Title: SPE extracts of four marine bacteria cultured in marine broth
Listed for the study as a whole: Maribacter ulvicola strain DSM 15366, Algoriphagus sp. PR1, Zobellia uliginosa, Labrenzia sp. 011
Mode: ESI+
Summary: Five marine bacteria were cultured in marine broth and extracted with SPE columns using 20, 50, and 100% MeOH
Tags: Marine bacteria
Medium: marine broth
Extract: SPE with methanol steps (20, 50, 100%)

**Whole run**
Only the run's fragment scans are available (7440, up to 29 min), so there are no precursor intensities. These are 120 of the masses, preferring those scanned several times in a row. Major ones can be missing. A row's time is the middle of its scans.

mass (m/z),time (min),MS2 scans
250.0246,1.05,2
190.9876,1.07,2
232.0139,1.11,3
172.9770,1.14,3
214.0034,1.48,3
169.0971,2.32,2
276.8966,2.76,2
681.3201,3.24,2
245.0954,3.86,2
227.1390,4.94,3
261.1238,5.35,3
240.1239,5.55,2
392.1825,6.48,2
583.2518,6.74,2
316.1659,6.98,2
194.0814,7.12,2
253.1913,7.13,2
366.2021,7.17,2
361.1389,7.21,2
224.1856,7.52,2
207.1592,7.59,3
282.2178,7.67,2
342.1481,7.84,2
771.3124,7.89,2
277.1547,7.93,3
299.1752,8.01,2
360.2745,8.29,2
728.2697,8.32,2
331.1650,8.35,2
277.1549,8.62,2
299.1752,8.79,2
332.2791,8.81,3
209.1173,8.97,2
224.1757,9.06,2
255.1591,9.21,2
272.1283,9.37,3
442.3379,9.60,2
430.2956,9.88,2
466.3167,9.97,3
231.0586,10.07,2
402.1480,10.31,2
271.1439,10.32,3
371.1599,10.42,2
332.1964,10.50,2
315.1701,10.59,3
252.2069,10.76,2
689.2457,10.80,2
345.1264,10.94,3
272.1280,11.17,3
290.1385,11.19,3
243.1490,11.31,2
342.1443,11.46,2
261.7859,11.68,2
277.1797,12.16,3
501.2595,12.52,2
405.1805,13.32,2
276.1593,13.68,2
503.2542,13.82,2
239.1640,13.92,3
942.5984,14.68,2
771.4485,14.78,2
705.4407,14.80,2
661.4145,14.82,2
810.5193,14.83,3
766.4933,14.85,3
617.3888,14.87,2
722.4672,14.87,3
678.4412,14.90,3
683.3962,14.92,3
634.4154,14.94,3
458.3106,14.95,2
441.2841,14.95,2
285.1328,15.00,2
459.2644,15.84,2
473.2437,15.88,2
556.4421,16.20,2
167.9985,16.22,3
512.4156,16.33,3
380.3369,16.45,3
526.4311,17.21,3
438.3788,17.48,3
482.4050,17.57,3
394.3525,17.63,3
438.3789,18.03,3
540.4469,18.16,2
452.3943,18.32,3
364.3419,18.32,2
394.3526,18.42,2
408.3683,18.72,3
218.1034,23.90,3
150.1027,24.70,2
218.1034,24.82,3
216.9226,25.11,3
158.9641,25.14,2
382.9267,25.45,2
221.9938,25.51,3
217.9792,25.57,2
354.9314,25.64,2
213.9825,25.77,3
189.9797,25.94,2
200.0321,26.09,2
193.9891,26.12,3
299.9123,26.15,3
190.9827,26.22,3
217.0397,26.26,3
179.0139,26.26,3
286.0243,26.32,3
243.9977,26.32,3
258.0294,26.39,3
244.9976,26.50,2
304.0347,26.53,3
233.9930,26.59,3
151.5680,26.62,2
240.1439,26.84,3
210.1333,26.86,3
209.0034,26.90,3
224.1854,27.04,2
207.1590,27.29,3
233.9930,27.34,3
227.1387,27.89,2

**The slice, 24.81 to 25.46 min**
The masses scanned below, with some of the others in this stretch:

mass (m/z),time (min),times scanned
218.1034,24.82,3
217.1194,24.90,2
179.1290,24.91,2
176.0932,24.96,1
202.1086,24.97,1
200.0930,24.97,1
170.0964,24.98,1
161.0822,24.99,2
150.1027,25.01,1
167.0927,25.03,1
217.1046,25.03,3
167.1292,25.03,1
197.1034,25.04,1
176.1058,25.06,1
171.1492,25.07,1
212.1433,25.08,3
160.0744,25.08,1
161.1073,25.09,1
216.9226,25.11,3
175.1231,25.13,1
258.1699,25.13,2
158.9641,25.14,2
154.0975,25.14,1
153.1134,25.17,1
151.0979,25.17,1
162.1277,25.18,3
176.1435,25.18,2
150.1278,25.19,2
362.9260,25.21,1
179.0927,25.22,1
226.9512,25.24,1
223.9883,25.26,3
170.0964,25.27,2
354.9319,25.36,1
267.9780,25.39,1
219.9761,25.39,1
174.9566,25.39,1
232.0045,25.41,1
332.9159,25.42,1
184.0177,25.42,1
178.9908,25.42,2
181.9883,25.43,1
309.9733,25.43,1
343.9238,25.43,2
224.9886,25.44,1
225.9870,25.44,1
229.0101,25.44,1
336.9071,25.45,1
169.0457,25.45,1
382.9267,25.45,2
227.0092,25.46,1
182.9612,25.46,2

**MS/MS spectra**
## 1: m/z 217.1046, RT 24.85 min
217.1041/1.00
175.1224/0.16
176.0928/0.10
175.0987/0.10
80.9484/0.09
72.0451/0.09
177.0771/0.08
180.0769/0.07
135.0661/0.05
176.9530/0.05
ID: Not annotated.

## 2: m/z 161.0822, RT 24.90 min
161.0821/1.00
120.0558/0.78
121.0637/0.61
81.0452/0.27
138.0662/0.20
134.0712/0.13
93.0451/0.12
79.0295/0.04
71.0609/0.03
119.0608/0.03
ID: Composition C8H9N4+; not identified further.
Peaks: 79.0295: C4H3N2+ (loss of C4H6N2); 81.0452: C4H5N2+ (loss of C4H4N2); 93.0451: C5H5N2+ (loss of C3H4N2); 120.0558: C6H6N3+ (loss of C2H3N); 121.0637: C6H7N3+•; 134.0712: C7H8N3+ (loss of HCN); 161.0821: C8H9N4+ precursor

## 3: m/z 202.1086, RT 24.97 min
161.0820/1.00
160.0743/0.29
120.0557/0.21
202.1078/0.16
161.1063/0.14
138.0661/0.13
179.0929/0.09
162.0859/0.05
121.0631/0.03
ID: Composition C10H12N5+; not identified further.
Peaks: 120.0557: C6H6N3+ (loss of C4H6N2); 160.0743: C8H8N4+•; 161.0820: C8H9N4+ (loss of C2H3N); 202.1078: C10H12N5+ precursor

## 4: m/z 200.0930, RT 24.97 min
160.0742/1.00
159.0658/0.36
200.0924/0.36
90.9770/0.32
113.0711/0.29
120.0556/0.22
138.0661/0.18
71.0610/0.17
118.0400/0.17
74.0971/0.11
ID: Best ion formula, uncertain: C10H10N5+.
Peaks: 118.0400: C6H4N3+ (loss of C4H6N2); 120.0556: C6H6N3+ (loss of C4H4N2); 159.0658: C8H7N4+ (loss of C2H3N); 160.0742: C8H8N4+•; 200.0924: C10H10N5+ precursor

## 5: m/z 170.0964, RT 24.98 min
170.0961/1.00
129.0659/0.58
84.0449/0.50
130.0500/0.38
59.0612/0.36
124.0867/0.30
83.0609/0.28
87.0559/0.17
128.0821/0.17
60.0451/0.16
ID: Best ion formula, uncertain: C12H12N+. The call may need more than this one scan. Much of the strong signal is not assigned to this ion.

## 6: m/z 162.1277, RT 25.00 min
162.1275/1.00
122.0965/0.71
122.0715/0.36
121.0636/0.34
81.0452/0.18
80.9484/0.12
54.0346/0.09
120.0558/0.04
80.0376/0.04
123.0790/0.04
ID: Best ion formula, uncertain: C11H16N+.

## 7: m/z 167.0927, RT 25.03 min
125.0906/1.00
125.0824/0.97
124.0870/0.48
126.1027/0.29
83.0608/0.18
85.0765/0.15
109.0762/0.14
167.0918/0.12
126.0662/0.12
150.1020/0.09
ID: Best ion formula, uncertain: C7H11N4O+.
Peaks: 83.0608: C4H7N2+ (loss of C3H4N2O); 85.0765: C4H9N2+ (loss of C3H2N2O); 109.0762: C6H9N2+ (loss of CH2N2O); 124.0870: C6H10N3+ (loss of HNCO); 125.0824: C5H9N4+ (loss of C2H2O); 126.0662: C5H8N3O+ (loss of C2H3N); 167.0918: C7H11N4O+ precursor

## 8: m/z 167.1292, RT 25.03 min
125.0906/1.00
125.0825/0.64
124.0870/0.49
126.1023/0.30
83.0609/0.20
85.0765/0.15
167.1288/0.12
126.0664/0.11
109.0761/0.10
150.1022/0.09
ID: Composition C8H15N4+; not identified further.
Peaks: 83.0609: C4H7N2+ (loss of C4H8N2); 85.0765: C4H9N2+ (loss of C4H6N2); 109.0761: C6H9N2+ (loss of C2H6N2); 124.0870: C6H10N3+ (loss of C2H5N); 125.0825: C5H9N4+ (loss of C3H6); 126.1023: C6H12N3+ (loss of C2H3N); 150.1022: C8H12N3+ (loss of NH3); 167.1288: C8H15N4+ precursor

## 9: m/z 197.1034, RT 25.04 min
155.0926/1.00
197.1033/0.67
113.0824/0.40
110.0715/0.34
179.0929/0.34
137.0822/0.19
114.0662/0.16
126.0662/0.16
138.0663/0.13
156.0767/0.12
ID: Likely formula C8H12N4O2 ([M+H]+, ion C8H13N4O2+).
Peaks: 110.0715: C5H8N3+ (loss of C3H5NO2); 113.0824: C4H9N4+ (loss of C4H4O2); 114.0662: C4H8N3O+ (loss of C4H5NO); 126.0662: C5H8N3O+ (loss of C3H5NO); 137.0822: C6H9N4+ (loss of C2H4O2); 138.0663: C6H8N3O+ (loss of C2H5NO); 155.0926: C6H11N4O+ (loss of C2H2O); 156.0767: C6H10N3O2+ (loss of C2H3N); 179.0929: C8H11N4O+ (loss of H2O); 197.1033: C8H13N4O2+ precursor

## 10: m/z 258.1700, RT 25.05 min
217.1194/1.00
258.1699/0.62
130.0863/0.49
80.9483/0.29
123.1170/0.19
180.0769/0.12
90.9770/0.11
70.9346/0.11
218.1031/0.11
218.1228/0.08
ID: Fragments with one fitting formula: 130.0863 C6H12NO2+, 123.1170 C9H15+.

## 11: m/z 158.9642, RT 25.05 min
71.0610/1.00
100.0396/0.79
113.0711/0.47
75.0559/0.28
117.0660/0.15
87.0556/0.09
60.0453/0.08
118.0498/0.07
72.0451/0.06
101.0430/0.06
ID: Not annotated.

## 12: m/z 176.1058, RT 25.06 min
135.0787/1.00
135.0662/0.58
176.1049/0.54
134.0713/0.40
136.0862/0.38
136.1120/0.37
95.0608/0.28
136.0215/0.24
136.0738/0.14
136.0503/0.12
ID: Fragments with one fitting formula: 136.1120 C9H14N+, 136.0862 C7H10N3+.

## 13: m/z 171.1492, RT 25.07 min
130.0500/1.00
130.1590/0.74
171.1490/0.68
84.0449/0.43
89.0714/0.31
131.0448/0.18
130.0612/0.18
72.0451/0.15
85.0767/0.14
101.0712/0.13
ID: Best ion formula, uncertain: C9H19N2O+.

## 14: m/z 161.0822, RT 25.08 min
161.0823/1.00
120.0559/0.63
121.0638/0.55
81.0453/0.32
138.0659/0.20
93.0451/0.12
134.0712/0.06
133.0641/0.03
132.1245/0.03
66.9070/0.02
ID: Composition C8H9N4+; not identified further.
Peaks: 81.0453: C4H5N2+ (loss of C4H4N2); 93.0451: C5H5N2+ (loss of C3H4N2); 120.0559: C6H6N3+ (loss of C2H3N); 121.0638: C6H7N3+•; 134.0712: C7H8N3+ (loss of HCN); 161.0823: C8H9N4+ precursor

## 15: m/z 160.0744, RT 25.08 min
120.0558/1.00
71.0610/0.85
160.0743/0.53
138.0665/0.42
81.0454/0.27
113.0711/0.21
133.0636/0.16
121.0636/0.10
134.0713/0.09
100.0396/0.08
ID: Precursor loses HCN to 133.0636. Fragments with one fitting formula: 81.0454 C4H5N2+.

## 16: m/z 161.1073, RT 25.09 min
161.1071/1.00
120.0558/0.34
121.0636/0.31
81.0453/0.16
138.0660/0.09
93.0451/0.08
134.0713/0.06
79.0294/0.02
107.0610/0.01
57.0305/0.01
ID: Best ion formula, uncertain: C10H13N2+.

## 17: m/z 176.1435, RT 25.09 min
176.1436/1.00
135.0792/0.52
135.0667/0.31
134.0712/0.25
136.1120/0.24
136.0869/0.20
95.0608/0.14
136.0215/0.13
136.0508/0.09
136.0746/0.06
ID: Best ion formula, uncertain: C12H18N+. A better scan would help confirm this.

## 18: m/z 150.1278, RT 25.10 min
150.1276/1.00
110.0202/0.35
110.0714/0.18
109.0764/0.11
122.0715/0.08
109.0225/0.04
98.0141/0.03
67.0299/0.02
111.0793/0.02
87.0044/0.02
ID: Best ion formula, uncertain: C10H16N+. The call may need more than this one scan.

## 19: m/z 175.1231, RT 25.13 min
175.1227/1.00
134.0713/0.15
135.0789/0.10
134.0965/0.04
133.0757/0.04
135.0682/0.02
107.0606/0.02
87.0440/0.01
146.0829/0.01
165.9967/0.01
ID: Precursor loses C3H6 to 133.0757, C5H8 to 107.0606. Fragments with one fitting formula: 134.0965 C9H12N+, 133.0757 C8H9N2+, 107.0606 C6H7N2+.

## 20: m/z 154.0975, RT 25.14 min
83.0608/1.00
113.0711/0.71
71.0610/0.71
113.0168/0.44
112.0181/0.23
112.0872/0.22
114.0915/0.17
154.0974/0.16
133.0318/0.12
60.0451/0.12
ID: Composition C7H12N3O+; not identified further.
Peaks: 60.0451: C2H6NO+ (loss of C5H6N2); 71.0610: C3H7N2+ (loss of C4H5NO); 83.0608: C4H7N2+ (loss of C3H5NO); 112.0872: C5H10N3+ (loss of C2H2O); 113.0711: C5H9N2O+ (loss of C2H3N); 114.0915: C6H12NO+ (loss of CN2); 154.0974: C7H12N3O+ precursor

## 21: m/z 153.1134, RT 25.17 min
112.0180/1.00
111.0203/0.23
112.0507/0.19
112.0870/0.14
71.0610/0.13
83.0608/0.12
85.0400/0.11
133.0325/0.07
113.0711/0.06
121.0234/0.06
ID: Best ion formula, uncertain: C7H13N4+. The call may need more than this one scan. Much of the strong signal is not assigned to this ion.

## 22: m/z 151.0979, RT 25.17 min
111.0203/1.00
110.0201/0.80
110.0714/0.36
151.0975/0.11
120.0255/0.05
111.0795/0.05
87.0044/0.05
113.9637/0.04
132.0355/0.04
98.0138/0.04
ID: Best ion formula, uncertain: C7H11N4+. Much of the strong signal is not assigned to this ion.

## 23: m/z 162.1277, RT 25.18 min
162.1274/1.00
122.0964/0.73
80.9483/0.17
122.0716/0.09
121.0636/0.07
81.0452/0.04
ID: Best ion formula, uncertain: C11H16N+.
Peaks: 122.0964: C8H12N+ (loss of C3H4); 162.1274: C11H16N+ precursor

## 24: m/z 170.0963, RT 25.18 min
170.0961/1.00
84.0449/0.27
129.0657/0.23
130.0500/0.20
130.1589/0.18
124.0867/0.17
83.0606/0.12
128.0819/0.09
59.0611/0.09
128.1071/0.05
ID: Best ion formula, uncertain: C12H12N+. A better scan would help confirm this. Much of the strong signal is not assigned to this ion.

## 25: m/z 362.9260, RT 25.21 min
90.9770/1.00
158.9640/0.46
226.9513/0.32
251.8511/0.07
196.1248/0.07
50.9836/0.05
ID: Reads as salt cluster ion.

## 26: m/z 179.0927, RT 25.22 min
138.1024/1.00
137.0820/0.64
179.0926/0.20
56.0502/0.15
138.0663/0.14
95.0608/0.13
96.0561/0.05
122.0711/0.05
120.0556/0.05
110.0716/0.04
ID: Likely formula C8H10N4O ([M+H]+, ion C8H11N4O+).
Peaks: 56.0502: C3H6N+ (loss of C5H5N3O); 95.0608: C5H7N2+ (loss of C3H4N2O); 96.0561: C4H6N3+ (loss of C4H5NO); 110.0716: C5H8N3+ (loss of C3H3NO); 120.0556: C6H6N3+ (loss of C2H5NO); 122.0711: C6H8N3+ (loss of C2H3NO); 137.0820: C6H9N4+ (loss of C2H2O); 138.0663: C6H8N3O+ (loss of C2H3N); 179.0926: C8H11N4O+ precursor

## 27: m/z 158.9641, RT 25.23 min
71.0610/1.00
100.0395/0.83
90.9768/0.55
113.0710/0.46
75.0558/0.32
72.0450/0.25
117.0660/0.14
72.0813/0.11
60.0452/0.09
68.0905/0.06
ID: Not annotated.

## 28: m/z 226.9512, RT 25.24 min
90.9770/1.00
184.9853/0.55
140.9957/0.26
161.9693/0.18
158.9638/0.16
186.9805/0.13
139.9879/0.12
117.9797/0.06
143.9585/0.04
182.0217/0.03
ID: Reads as salt cluster ion.

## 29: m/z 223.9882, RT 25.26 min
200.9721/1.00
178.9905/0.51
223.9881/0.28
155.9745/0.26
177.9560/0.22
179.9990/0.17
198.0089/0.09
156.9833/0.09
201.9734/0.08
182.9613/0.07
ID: Reads as inorganic or metal-containing ion.

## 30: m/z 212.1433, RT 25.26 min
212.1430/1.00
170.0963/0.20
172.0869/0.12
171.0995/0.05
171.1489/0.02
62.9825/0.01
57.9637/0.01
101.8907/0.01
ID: Likely formula C15H17N ([M+H]+, ion C15H18N+).
Chance of each structure: pronethalol, CC(C)NCC(O)c1ccc2ccccc2c1 as [M+H-H2O]+: 14%; N-phenyl-4-propan-2-ylaniline, CC(C)c1ccc(Nc2ccccc2)cc1 as [M+H]+: 4%; not listed: 82%
Peaks: 170.0963: C12H12N+ (loss of C3H6); 212.1430: C15H18N+ precursor

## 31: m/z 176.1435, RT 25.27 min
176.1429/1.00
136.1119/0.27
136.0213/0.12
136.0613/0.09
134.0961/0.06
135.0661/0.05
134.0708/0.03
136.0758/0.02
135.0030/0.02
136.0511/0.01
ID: Best ion formula, uncertain: C12H18N+.
Peaks: 134.0961: C9H12N+ (loss of C3H6); 136.1119: C9H14N+ (loss of C3H4); 176.1429: C12H18N+ precursor

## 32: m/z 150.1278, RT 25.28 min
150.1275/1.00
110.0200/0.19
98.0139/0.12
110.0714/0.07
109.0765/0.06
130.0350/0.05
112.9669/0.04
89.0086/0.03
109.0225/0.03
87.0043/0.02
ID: Best ion formula, uncertain: C10H16N+. The call may need more than this one scan.

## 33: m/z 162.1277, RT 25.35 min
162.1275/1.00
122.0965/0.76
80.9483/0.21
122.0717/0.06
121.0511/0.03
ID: Likely formula C11H15N ([M+H]+, ion C11H16N+).
Peaks: 122.0965: C8H12N+ (loss of C3H4); 162.1275: C11H16N+ precursor

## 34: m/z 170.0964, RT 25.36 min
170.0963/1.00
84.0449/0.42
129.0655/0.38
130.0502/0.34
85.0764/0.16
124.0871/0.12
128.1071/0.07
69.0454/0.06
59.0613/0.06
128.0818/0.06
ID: Best ion formula, uncertain: C12H12N+. Much of the strong signal is not assigned to this ion.

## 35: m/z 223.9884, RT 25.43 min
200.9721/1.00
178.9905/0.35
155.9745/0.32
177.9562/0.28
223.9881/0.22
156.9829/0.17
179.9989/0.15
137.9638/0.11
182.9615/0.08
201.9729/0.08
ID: Reads as inorganic or metal-containing ion.

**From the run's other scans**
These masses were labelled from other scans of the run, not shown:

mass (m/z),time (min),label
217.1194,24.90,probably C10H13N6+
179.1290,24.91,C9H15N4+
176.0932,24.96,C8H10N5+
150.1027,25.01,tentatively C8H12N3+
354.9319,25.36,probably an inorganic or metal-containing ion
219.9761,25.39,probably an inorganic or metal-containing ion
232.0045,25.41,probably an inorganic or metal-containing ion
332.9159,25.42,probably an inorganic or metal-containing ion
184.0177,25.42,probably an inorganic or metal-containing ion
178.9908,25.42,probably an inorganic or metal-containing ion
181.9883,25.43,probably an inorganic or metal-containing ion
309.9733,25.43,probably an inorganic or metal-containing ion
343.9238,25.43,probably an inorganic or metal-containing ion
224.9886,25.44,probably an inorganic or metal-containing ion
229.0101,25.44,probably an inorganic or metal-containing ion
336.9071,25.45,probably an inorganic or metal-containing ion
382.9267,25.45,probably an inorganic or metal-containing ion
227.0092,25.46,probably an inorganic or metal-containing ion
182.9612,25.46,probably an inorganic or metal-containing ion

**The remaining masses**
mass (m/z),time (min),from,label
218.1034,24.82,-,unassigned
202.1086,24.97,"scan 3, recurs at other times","C10H12N5+ (perhaps background, or a peak's tail)"
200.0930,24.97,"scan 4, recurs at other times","tentatively C10H10N5+ (perhaps background, or a peak's tail)"
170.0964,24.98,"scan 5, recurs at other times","tentatively C12H12N+ (the spectrum may be mixed) (perhaps background, or a peak's tail)"
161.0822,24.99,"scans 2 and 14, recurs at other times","C8H9N4+ (perhaps background, or a peak's tail)"
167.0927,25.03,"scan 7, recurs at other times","tentatively C7H11N4O+ (perhaps background, or a peak's tail)"
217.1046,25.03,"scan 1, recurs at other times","unassigned (perhaps background, or a peak's tail)"
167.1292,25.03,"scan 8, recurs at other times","C8H15N4+ (perhaps background, or a peak's tail)"
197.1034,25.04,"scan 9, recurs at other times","probably C8H12N4O2 [M+H]+ (perhaps background, or a peak's tail)"
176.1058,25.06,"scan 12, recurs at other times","unassigned (perhaps background, or a peak's tail)"
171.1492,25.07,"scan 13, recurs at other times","tentatively C9H19N2O+ (perhaps background, or a peak's tail)"
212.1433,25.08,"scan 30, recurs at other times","probably C15H17N [M+H]+ (perhaps background, or a peak's tail)"
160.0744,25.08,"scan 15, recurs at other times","unassigned (perhaps background, or a peak's tail)"
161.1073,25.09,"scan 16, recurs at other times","tentatively C10H13N2+ (perhaps background, or a peak's tail)"
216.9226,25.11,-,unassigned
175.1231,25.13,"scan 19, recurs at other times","unassigned (perhaps background, or a peak's tail)"
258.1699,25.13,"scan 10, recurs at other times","unassigned (perhaps background, or a peak's tail)"
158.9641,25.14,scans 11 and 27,unassigned
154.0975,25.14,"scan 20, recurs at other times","C7H12N3O+ (perhaps background, or a peak's tail)"
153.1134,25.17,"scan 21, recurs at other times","tentatively C7H13N4+ (the spectrum may be mixed) (perhaps background, or a peak's tail)"
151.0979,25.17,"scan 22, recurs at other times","tentatively C7H11N4+ (the spectrum may be mixed) (perhaps background, or a peak's tail)"
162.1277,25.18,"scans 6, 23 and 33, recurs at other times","probably C11H15N [M+H]+ (perhaps background, or a peak's tail)"
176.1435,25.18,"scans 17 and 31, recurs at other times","tentatively C12H18N+ (perhaps background, or a peak's tail)"
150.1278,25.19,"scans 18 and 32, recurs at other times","tentatively C10H16N+ (perhaps background, or a peak's tail)"
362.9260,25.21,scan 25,probably a salt cluster ion
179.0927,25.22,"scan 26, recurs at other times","probably C8H10N4O [M+H]+ (perhaps background, or a peak's tail)"
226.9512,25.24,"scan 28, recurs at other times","probably a salt cluster ion (perhaps background, or a peak's tail)"
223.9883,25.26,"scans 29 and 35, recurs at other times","probably an inorganic or metal-containing ion (perhaps background, or a peak's tail)"
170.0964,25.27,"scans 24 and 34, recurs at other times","tentatively C12H12N+ (the spectrum may be mixed) (perhaps background, or a peak's tail)"
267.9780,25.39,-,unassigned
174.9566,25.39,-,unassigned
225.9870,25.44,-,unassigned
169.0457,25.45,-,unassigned